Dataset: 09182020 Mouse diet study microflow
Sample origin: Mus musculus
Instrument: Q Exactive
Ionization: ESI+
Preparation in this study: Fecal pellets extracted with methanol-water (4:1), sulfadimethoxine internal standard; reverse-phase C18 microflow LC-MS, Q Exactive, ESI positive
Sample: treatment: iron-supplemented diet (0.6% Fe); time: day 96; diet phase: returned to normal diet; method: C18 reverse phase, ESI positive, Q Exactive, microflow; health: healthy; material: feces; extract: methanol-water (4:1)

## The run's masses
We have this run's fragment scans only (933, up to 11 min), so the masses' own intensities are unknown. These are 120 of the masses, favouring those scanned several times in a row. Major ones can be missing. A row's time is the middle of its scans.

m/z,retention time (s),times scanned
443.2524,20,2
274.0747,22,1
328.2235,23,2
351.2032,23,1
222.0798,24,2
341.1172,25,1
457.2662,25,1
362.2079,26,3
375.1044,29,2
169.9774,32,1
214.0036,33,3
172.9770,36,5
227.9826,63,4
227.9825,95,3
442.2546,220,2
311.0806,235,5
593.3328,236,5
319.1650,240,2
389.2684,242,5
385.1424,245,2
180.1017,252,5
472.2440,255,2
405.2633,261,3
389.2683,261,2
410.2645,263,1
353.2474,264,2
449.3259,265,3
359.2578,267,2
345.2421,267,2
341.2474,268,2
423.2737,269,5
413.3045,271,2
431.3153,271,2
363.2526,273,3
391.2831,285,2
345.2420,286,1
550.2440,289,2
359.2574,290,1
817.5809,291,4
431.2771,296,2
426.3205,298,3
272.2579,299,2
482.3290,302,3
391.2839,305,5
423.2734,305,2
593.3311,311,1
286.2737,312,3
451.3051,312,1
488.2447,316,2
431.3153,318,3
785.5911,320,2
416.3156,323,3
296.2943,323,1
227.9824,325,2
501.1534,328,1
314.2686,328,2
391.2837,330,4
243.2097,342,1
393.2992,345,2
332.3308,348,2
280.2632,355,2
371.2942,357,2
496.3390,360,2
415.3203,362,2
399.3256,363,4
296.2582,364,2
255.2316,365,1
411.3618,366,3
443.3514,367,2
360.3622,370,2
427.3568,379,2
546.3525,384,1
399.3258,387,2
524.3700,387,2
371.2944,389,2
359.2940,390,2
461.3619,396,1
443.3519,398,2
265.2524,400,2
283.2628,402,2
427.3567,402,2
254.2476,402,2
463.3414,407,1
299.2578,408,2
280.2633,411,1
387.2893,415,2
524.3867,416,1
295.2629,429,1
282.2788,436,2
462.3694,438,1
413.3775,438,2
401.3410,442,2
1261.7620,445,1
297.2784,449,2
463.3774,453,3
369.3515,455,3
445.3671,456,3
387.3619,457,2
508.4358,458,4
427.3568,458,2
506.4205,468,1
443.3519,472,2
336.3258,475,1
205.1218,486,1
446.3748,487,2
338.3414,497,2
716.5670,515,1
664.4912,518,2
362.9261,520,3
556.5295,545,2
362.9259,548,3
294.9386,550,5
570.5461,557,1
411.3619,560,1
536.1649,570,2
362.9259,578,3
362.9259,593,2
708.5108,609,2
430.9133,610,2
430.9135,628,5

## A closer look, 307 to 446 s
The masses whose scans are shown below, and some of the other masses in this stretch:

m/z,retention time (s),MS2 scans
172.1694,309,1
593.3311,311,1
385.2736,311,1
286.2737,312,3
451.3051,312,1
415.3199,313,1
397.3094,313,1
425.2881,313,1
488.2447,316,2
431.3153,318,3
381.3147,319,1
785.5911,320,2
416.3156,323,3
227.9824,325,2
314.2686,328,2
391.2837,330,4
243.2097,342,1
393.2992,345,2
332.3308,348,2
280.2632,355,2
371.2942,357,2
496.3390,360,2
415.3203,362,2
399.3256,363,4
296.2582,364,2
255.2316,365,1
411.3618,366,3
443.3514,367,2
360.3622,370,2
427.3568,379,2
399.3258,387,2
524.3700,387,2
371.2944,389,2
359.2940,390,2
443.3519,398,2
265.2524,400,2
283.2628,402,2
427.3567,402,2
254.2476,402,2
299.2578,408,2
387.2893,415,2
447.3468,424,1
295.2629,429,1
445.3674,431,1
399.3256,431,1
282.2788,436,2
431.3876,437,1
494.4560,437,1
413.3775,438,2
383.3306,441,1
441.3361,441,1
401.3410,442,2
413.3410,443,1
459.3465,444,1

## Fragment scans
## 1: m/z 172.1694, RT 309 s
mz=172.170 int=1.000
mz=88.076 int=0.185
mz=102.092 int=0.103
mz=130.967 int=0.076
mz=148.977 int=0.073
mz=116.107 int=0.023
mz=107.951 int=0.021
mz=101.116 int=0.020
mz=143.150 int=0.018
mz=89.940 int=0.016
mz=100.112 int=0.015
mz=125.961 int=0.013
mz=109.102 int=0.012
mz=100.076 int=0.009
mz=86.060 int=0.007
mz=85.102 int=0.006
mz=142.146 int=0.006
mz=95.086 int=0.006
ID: Likely formula C10H21NO ([M+H]+, ion C10H22NO+). Estimated probability 0.99.
Possible structures for C10H21NO [M+H]+ (probability): 12% Decanamide, CCCCCCCCCC(N)=O; 7% N,N-Dimethyloctanamide, CCCCCCCC(=O)N(C)C; 81% other
Assigned peaks: 88.076 C4H10NO+; 100.076 C5H10NO+; 100.112 C6H14N+; 102.092 C5H12NO+; 109.102 C8H13+; 116.107 C6H14NO+; 172.170 C10H22NO+ precursor

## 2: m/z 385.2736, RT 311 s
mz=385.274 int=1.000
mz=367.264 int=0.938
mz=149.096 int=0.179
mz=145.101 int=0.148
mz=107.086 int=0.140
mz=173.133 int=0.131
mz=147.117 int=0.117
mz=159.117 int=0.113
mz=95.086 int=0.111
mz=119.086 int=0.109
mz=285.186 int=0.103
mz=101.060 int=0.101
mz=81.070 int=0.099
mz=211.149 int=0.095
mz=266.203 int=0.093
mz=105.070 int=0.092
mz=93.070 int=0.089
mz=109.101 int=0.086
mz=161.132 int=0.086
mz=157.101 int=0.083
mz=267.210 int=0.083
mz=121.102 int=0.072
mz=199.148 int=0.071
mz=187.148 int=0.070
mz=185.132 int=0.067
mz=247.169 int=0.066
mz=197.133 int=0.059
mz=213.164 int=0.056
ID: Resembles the [M+H-2H2O]+ spectrum of Muricholic acid (CC(CCC(=O)O)C1CCC2C3C(O)C(O)C4CC(O)CCC4(C)C3CCC12C, m/z 373.2737); the precursor differs by +C. 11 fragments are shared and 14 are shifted. That gives C25H37O3+. The formula is firmer than the structure.
Assigned peaks: 81.070 C6H9+; 93.070 C7H9+; 95.086 C7H11+; 101.060 C5H9O2+; 105.070 C8H9+; 107.086 C8H11+; 109.101 C8H13+; 119.086 C9H11+; 145.101 C11H13+; 147.117 C11H15+; 157.101 C12H13+; 159.117 C12H15+; 161.132 C12H17+; 173.133 C13H17+; 185.132 C14H17+; 187.148 C14H19+; 197.133 C15H17+; 199.148 C15H19+; 211.149 C16H19+; 213.164 C16H21+; 267.210 C20H27+; 367.264 C25H35O2+; 385.274 C25H37O3+ precursor

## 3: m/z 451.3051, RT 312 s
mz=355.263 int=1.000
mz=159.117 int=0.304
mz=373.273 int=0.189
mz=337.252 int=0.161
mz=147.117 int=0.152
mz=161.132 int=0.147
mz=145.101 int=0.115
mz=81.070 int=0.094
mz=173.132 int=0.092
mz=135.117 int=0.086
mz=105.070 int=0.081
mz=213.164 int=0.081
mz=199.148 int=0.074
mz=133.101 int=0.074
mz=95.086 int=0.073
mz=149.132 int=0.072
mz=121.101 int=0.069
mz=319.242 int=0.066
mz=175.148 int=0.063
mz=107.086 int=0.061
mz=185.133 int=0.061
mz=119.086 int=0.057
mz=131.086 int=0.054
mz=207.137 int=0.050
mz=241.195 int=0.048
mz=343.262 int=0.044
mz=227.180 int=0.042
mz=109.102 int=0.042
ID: Composition C26H43O6+; not identified further. Estimated probability 0.99. Likely class: Steroids and steroid derivatives.
Assigned peaks: 81.070 C6H9+; 95.086 C7H11+; 105.070 C8H9+; 107.086 C8H11+; 109.102 C8H13+; 119.086 C9H11+; 131.086 C10H11+; 133.101 C10H13+; 135.117 C10H15+; 145.101 C11H13+; 147.117 C11H15+; 149.132 C11H17+; 159.117 C12H15+; 161.132 C12H17+; 173.132 C13H17+; 175.148 C13H19+; 185.133 C14H17+; 199.148 C15H19+; 207.137 C13H19O2+; 213.164 C16H21+; 227.180 C17H23+; 241.195 C18H25+; 319.242 C24H31+; 337.252 C24H33O+; 355.263 C24H35O2+; 373.273 C24H37O3+

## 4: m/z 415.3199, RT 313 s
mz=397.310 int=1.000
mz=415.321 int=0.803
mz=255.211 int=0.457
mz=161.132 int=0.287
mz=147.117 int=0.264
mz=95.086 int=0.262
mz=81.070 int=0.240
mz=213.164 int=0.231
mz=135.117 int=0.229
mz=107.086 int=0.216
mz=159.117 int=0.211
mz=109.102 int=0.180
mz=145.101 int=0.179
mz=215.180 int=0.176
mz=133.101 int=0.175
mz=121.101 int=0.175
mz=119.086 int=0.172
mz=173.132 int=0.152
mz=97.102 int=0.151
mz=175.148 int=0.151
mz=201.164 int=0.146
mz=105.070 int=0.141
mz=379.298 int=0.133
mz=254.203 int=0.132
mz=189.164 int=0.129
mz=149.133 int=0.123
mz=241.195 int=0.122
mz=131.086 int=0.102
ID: Composition C27H43O3+; not identified further. Estimated probability 1.00. Likely class: Steroids and steroid derivatives.
Assigned peaks: 81.070 C6H9+; 95.086 C7H11+; 97.102 C7H13+; 105.070 C8H9+; 107.086 C8H11+; 109.102 C8H13+; 119.086 C9H11+; 131.086 C10H11+; 133.101 C10H13+; 135.117 C10H15+; 145.101 C11H13+; 147.117 C11H15+; 149.133 C11H17+; 159.117 C12H15+; 161.132 C12H17+; 173.132 C13H17+; 175.148 C13H19+; 189.164 C14H21+; 201.164 C15H21+; 213.164 C16H21+; 215.180 C16H23+; 241.195 C18H25+; 254.203 C19H26+•; 255.211 C19H27+; 397.310 C27H41O2+; 415.321 C27H43O3+ precursor

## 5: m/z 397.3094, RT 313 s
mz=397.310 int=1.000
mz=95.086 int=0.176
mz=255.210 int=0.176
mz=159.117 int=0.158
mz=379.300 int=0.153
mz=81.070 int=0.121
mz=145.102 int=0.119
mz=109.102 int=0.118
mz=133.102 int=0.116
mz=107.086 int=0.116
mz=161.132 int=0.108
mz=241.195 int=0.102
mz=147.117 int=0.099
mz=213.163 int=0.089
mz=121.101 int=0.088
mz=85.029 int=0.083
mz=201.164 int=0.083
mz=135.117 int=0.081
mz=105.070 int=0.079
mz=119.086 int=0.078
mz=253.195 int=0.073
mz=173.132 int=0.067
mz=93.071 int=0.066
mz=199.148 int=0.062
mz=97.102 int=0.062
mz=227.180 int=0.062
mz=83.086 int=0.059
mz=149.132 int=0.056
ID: Composition C27H41O2+; not identified further. Estimated probability 1.00. Likely class: Steroids and steroid derivatives.
Assigned peaks: 81.070 C6H9+; 83.086 C6H11+; 85.029 C4H5O2+; 93.071 C7H9+; 95.086 C7H11+; 97.102 C7H13+; 105.070 C8H9+; 107.086 C8H11+; 109.102 C8H13+; 119.086 C9H11+; 133.102 C10H13+; 135.117 C10H15+; 145.102 C11H13+; 147.117 C11H15+; 149.132 C11H17+; 159.117 C12H15+; 161.132 C12H17+; 173.132 C13H17+; 199.148 C15H19+; 201.164 C15H21+; 213.163 C16H21+; 227.180 C17H23+; 241.195 C18H25+; 253.195 C19H25+; 255.210 C19H27+; 379.300 C27H39O+; 397.310 C27H41O2+ precursor

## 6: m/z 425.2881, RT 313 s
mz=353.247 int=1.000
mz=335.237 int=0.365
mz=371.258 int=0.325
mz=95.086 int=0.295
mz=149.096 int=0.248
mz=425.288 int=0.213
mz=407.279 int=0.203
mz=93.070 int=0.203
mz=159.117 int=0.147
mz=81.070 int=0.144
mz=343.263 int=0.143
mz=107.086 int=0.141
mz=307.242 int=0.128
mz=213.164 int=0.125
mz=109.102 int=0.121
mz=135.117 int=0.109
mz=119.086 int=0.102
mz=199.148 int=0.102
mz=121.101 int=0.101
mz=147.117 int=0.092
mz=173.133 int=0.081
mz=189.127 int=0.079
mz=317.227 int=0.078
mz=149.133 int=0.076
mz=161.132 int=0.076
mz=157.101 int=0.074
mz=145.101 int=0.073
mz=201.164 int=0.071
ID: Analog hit: a known compound | CC(CCC(=O)O)C1CCC2C3C(=O)C(O)C4CC(O)CCC4(C)C3CCC12C | [M+H]+ | delta +18.0106 | +H2O. (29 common, 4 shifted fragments) That gives C24H41O6+. Most simply water added: a hydrated form, or a less dehydrated ion of the same compound, position undetermined. The formula is firmer than the structure.
Assigned peaks: 81.070 C6H9+; 93.070 C7H9+; 95.086 C7H11+; 107.086 C8H11+; 109.102 C8H13+; 119.086 C9H11+; 135.117 C10H15+; 145.101 C11H13+; 147.117 C11H15+; 149.096 C10H13O+; 149.133 C11H17+; 157.101 C12H13+; 159.117 C12H15+; 161.132 C12H17+; 173.133 C13H17+; 189.127 C13H17O+; 199.148 C15H19+; 307.242 C23H31+; 335.237 C24H31O+; 343.263 C23H35O2+; 353.247 C24H33O2+; 371.258 C24H35O3+; 407.279 C24H39O5+; 425.288 C24H41O6+ precursor

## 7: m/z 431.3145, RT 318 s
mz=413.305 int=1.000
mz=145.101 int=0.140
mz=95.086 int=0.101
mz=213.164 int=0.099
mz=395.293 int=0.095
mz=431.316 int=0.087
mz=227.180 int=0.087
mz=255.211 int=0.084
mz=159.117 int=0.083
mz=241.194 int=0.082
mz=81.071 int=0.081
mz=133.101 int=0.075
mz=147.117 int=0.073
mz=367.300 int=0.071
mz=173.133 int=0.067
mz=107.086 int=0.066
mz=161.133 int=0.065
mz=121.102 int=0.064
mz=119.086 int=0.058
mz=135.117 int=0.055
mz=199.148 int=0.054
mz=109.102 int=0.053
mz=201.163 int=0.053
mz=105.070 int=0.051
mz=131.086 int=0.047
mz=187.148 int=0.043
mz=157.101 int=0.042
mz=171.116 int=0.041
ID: Composition C27H43O4+; not identified further. Estimated probability 1.00. Likely class: Steroids and steroid derivatives.
Assigned peaks: 81.071 C6H9+; 95.086 C7H11+; 105.070 C8H9+; 107.086 C8H11+; 109.102 C8H13+; 119.086 C9H11+; 131.086 C10H11+; 133.101 C10H13+; 135.117 C10H15+; 145.101 C11H13+; 147.117 C11H15+; 157.101 C12H13+; 159.117 C12H15+; 161.133 C12H17+; 171.116 C13H15+; 173.133 C13H17+; 187.148 C14H19+; 199.148 C15H19+; 201.163 C15H21+; 213.164 C16H21+; 227.180 C17H23+; 241.194 C18H25+; 255.211 C19H27+; 367.300 C26H39O+; 413.305 C27H41O3+; 431.316 C27H43O4+ precursor

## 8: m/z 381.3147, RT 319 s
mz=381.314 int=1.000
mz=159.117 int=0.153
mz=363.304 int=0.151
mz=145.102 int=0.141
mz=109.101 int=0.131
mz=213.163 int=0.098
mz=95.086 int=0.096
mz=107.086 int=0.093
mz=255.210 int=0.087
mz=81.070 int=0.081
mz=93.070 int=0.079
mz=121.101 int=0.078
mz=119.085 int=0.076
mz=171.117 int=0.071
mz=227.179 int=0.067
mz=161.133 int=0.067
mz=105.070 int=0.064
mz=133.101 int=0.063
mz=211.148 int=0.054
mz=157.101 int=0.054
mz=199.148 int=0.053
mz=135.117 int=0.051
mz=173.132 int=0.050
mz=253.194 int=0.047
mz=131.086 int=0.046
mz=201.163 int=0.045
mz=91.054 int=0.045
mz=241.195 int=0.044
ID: Composition C27H41O+; not identified further. Estimated probability 1.00. Likely class: Steroids and steroid derivatives. May be an in-source fragment.
Assigned peaks: 81.070 C6H9+; 91.054 C7H7+; 93.070 C7H9+; 95.086 C7H11+; 105.070 C8H9+; 107.086 C8H11+; 109.101 C8H13+; 119.085 C9H11+; 131.086 C10H11+; 133.101 C10H13+; 135.117 C10H15+; 145.102 C11H13+; 157.101 C12H13+; 159.117 C12H15+; 161.133 C12H17+; 171.117 C13H15+; 173.132 C13H17+; 199.148 C15H19+; 201.163 C15H21+; 211.148 C16H19+; 213.163 C16H21+; 227.179 C17H23+; 241.195 C18H25+; 253.194 C19H25+; 363.304 C27H39+; 381.314 C27H41O+ precursor

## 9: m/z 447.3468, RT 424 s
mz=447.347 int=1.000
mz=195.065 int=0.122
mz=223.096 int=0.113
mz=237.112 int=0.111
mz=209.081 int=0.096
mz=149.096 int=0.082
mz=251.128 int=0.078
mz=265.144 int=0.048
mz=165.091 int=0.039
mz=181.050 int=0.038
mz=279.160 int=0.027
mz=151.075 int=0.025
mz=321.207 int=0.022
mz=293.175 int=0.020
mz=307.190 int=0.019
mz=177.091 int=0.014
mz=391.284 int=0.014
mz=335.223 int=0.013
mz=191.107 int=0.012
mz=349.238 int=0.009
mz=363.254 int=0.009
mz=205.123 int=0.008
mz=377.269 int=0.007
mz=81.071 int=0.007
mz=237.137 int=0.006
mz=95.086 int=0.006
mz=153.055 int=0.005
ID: Ion formula probably C28H47O4+. Estimated probability 0.75.
Assigned peaks: 81.071 C6H9+; 95.086 C7H11+; 149.096 C10H13O+; 151.075 C9H11O2+; 153.055 C8H9O3+; 165.091 C10H13O2+; 177.091 C11H13O2+; 181.050 C9H9O4+; 191.107 C12H15O2+; 195.065 C10H11O4+; 205.123 C13H17O2+; 209.081 C11H13O4+; 223.096 C12H15O4+; 237.112 C13H17O4+; 251.128 C14H19O4+; 265.144 C15H21O4+; 279.160 C16H23O4+; 293.175 C17H25O4+; 307.190 C18H27O4+; 321.207 C19H29O4+; 335.223 C20H31O4+; 349.238 C21H33O4+; 363.254 C22H35O4+; 377.269 C23H37O4+; 391.284 C24H39O4+; 447.347 C28H47O4+ precursor

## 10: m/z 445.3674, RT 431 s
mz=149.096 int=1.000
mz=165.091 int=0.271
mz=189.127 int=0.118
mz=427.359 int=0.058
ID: Composition C29H49O3+; not identified further. Estimated probability 1.00. Likely class: Prenol lipids.
Assigned peaks: 149.096 C10H13O+; 165.091 C10H13O2+; 189.127 C13H17O+

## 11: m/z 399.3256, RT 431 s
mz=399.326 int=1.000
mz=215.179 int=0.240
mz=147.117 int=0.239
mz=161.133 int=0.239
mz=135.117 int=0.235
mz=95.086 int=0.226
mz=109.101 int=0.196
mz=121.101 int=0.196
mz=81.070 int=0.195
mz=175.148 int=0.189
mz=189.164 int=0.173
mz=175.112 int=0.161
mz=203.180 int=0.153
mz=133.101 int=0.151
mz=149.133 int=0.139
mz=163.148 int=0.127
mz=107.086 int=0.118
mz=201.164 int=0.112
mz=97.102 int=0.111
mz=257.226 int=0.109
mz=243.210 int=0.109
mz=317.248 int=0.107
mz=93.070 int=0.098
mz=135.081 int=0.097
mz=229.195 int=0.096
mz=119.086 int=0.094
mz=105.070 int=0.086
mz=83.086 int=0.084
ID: Level 3: related to the [M+H-2H2O]+ ion of ChenoDeoxyCholic acid, CC(CCC(=O)O)C1CCC2C3C(O)CC4CC(O)CCC4(C)C3CCC12C, with +C3H6 (+42.0470 Da). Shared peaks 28, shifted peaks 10. Ion formula C27H43O2+. The formula is firmer than the structure.
Assigned peaks: 81.070 C6H9+; 83.086 C6H11+; 93.070 C7H9+; 95.086 C7H11+; 97.102 C7H13+; 105.070 C8H9+; 107.086 C8H11+; 109.101 C8H13+; 119.086 C9H11+; 133.101 C10H13+; 135.117 C10H15+; 147.117 C11H15+; 149.133 C11H17+; 161.133 C12H17+; 163.148 C12H19+; 175.148 C13H19+; 189.164 C14H21+; 201.164 C15H21+; 203.180 C15H23+; 215.179 C16H23+; 229.195 C17H25+; 243.210 C18H27+; 257.226 C19H29+; 317.248 C21H33O2+; 399.326 C27H43O2+ precursor

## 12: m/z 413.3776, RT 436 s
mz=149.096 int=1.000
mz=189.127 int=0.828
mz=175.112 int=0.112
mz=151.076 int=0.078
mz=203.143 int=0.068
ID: Composition C29H49O+; not identified further. Estimated probability 1.00. Likely class: Prenol lipids.
Assigned peaks: 149.096 C10H13O+; 175.112 C12H15O+; 189.127 C13H17O+; 203.143 C14H19O+

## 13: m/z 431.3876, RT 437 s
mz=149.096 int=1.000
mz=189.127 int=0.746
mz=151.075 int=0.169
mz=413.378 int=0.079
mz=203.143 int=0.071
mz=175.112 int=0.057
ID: Composition C29H51O2+; not identified further. Estimated probability 1.00. Likely class: Prenol lipids.
Assigned peaks: 149.096 C10H13O+; 151.075 C9H11O2+; 175.112 C12H15O+; 189.127 C13H17O+; 203.143 C14H19O+; 413.378 C29H49O+

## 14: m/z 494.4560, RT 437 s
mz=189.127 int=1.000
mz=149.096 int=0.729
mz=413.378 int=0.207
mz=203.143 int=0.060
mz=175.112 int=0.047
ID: Composition C31H60NO3+; not identified further. Estimated probability 0.96. Likely class: Prenol lipids.
Assigned peaks: 149.096 C10H13O+; 175.112 C12H15O+; 189.127 C13H17O+; 203.143 C14H19O+; 413.378 C29H49O+

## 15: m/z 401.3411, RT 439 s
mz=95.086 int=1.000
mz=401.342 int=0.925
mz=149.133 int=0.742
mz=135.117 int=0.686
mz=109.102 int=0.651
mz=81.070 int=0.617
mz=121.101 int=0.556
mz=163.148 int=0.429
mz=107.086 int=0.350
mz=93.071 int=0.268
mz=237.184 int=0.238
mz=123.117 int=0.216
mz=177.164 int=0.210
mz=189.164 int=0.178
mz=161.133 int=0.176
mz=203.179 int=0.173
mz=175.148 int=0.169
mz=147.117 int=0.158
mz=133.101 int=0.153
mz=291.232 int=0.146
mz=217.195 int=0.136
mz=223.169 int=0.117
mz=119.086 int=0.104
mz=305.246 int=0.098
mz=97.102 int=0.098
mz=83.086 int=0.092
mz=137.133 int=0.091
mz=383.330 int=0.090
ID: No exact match. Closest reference: Lithocholic acid, CC(CCC(=O)O)C1CCC2C3CCC4CC(O)CCC4(C)C3CCC12C ([M+H-H2O]+ 359.2945), shifted by +42.0470 (+C3H6). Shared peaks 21, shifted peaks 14. Ion formula C27H45O2+. Treat the relationship as a lead only.
Assigned peaks: 81.070 C6H9+; 83.086 C6H11+; 93.071 C7H9+; 95.086 C7H11+; 97.102 C7H13+; 107.086 C8H11+; 109.102 C8H13+; 119.086 C9H11+; 123.117 C9H15+; 133.101 C10H13+; 135.117 C10H15+; 137.133 C10H17+; 147.117 C11H15+; 149.133 C11H17+; 161.133 C12H17+; 163.148 C12H19+; 175.148 C13H19+; 177.164 C13H21+; 189.164 C14H21+; 203.179 C15H23+; 217.195 C16H25+; 223.169 C14H23O2+; 237.184 C15H25O2+; 291.232 C19H31O2+; 401.342 C27H45O2+ precursor

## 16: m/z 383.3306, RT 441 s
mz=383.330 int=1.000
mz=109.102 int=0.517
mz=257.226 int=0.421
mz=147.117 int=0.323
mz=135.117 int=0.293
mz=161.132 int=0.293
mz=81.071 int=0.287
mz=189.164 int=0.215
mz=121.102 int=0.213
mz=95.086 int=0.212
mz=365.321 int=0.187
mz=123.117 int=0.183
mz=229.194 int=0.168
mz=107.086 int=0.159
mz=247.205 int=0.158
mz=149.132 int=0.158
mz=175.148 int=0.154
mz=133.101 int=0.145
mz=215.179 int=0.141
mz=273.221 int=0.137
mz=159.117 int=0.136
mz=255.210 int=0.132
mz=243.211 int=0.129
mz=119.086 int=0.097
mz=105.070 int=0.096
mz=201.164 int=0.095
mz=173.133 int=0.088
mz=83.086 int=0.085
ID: Composition C27H43O+; not identified further. Estimated probability 1.00. Likely class: Steroids and steroid derivatives.
Assigned peaks: 81.071 C6H9+; 83.086 C6H11+; 95.086 C7H11+; 105.070 C8H9+; 107.086 C8H11+; 109.102 C8H13+; 119.086 C9H11+; 123.117 C9H15+; 133.101 C10H13+; 135.117 C10H15+; 147.117 C11H15+; 149.132 C11H17+; 159.117 C12H15+; 161.132 C12H17+; 173.133 C13H17+; 175.148 C13H19+; 189.164 C14H21+; 201.164 C15H21+; 215.179 C16H23+; 243.211 C18H27+; 247.205 C17H27O+; 255.210 C19H27+; 257.226 C19H29+; 273.221 C19H29O+; 365.321 C27H41+; 383.330 C27H43O+ precursor

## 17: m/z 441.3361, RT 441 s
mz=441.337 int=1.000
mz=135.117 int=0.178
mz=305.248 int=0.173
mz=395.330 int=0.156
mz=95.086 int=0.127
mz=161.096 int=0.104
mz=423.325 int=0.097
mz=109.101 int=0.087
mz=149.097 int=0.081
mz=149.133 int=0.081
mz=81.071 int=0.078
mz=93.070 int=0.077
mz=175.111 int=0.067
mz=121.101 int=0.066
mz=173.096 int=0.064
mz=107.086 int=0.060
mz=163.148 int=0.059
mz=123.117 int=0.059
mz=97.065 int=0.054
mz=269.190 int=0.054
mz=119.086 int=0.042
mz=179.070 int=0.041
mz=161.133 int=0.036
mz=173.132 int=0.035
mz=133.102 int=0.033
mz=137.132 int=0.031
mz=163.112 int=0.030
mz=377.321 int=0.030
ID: Composition C29H45O3+; not identified further. Estimated probability 1.00. Likely class: Steroids and steroid derivatives.
Assigned peaks: 81.071 C6H9+; 93.070 C7H9+; 95.086 C7H11+; 97.065 C6H9O+; 107.086 C8H11+; 109.101 C8H13+; 119.086 C9H11+; 123.117 C9H15+; 133.102 C10H13+; 135.117 C10H15+; 137.132 C10H17+; 149.097 C10H13O+; 149.133 C11H17+; 161.096 C11H13O+; 161.133 C12H17+; 163.112 C11H15O+; 163.148 C12H19+; 173.096 C12H13O+; 173.132 C13H17+; 175.111 C12H15O+; 179.070 C10H11O3+; 269.190 C19H25O+; 305.248 C20H33O2+; 377.321 C28H41+; 395.330 C28H43O+; 423.325 C29H43O2+; 441.337 C29H45O3+ precursor

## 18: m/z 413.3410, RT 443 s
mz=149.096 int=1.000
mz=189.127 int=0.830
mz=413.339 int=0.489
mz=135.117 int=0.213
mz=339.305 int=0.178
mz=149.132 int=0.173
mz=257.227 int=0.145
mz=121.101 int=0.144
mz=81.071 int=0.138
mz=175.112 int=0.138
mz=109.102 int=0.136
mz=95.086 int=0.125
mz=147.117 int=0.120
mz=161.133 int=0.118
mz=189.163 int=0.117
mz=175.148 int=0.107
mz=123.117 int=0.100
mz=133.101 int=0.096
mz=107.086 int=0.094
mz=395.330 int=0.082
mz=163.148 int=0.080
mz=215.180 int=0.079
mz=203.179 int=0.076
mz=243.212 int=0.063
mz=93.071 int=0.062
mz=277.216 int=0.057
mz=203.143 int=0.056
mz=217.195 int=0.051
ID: Composition C28H45O2+; not identified further. Estimated probability 0.98. Likely class: Steroids and steroid derivatives.
Assigned peaks: 81.071 C6H9+; 93.071 C7H9+; 95.086 C7H11+; 107.086 C8H11+; 109.102 C8H13+; 123.117 C9H15+; 133.101 C10H13+; 135.117 C10H15+; 147.117 C11H15+; 149.096 C10H13O+; 149.132 C11H17+; 161.133 C12H17+; 163.148 C12H19+; 175.112 C12H15O+; 175.148 C13H19+; 189.127 C13H17O+; 189.163 C14H21+; 203.143 C14H19O+; 203.179 C15H23+; 215.180 C16H23+; 217.195 C16H25+; 243.212 C18H27+; 257.227 C19H29+; 277.216 C18H29O2+; 339.305 C25H39+; 395.330 C28H43O+; 413.339 C28H45O2+ precursor

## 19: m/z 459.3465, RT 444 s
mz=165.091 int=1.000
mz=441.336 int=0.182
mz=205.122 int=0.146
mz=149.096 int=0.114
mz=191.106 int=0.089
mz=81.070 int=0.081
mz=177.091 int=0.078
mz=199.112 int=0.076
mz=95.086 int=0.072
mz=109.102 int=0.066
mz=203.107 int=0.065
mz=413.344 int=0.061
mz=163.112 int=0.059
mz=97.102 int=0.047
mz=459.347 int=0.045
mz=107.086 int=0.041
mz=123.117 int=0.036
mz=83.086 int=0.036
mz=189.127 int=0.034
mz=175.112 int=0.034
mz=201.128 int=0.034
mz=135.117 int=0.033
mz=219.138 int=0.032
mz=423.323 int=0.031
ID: Composition C29H47O4+; not identified further. Estimated probability 1.00. Likely class: Prenol lipids.
Assigned peaks: 81.070 C6H9+; 95.086 C7H11+; 97.102 C7H13+; 107.086 C8H11+; 109.102 C8H13+; 149.096 C10H13O+; 163.112 C11H15O+; 165.091 C10H13O2+; 177.091 C11H13O2+; 191.106 C12H15O2+; 199.112 C14H15O+; 203.107 C13H15O2+; 205.122 C13H17O2+; 441.336 C29H45O3+; 459.347 C29H47O4+ precursor

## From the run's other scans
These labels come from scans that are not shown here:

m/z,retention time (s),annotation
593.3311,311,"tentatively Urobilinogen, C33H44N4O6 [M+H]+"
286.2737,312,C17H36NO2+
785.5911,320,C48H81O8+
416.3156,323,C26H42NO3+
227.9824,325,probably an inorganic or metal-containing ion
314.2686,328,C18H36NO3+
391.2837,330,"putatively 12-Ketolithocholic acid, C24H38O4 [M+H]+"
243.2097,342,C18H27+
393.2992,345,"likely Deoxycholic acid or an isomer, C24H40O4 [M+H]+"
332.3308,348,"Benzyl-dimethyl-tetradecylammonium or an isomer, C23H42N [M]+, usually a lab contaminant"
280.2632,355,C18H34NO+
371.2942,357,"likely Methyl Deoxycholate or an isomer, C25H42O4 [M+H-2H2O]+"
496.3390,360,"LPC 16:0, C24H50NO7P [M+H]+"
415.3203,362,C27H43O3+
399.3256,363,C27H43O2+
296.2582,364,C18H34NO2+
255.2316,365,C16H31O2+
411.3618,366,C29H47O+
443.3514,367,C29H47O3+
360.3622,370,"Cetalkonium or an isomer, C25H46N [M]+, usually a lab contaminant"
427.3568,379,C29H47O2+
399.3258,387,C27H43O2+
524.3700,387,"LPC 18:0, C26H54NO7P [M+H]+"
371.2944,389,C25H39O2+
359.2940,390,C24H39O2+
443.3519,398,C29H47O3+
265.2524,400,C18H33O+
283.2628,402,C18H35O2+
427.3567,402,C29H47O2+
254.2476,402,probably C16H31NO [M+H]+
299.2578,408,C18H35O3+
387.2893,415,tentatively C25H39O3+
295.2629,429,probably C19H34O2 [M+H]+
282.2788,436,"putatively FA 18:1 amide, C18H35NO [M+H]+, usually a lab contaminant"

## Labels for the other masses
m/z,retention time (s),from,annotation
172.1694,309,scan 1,probably C10H21NO [M+H]+
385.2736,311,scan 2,C25H37O3+
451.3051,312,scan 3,C26H43O6+
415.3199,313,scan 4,C27H43O3+
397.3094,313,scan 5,C27H41O2+
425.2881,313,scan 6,C24H41O6+
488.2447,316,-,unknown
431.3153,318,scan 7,C27H43O4+
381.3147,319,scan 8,C27H41O+
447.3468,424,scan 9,tentatively C28H47O4+
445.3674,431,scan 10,C29H49O3+
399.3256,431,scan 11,C27H43O2+
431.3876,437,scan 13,C29H51O2+
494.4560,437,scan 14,C31H60NO3+
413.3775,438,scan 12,C29H49O+
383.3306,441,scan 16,C27H43O+
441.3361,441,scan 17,C29H45O3+
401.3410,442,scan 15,C27H45O2+
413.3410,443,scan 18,C28H45O2+
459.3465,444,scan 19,C29H47O4+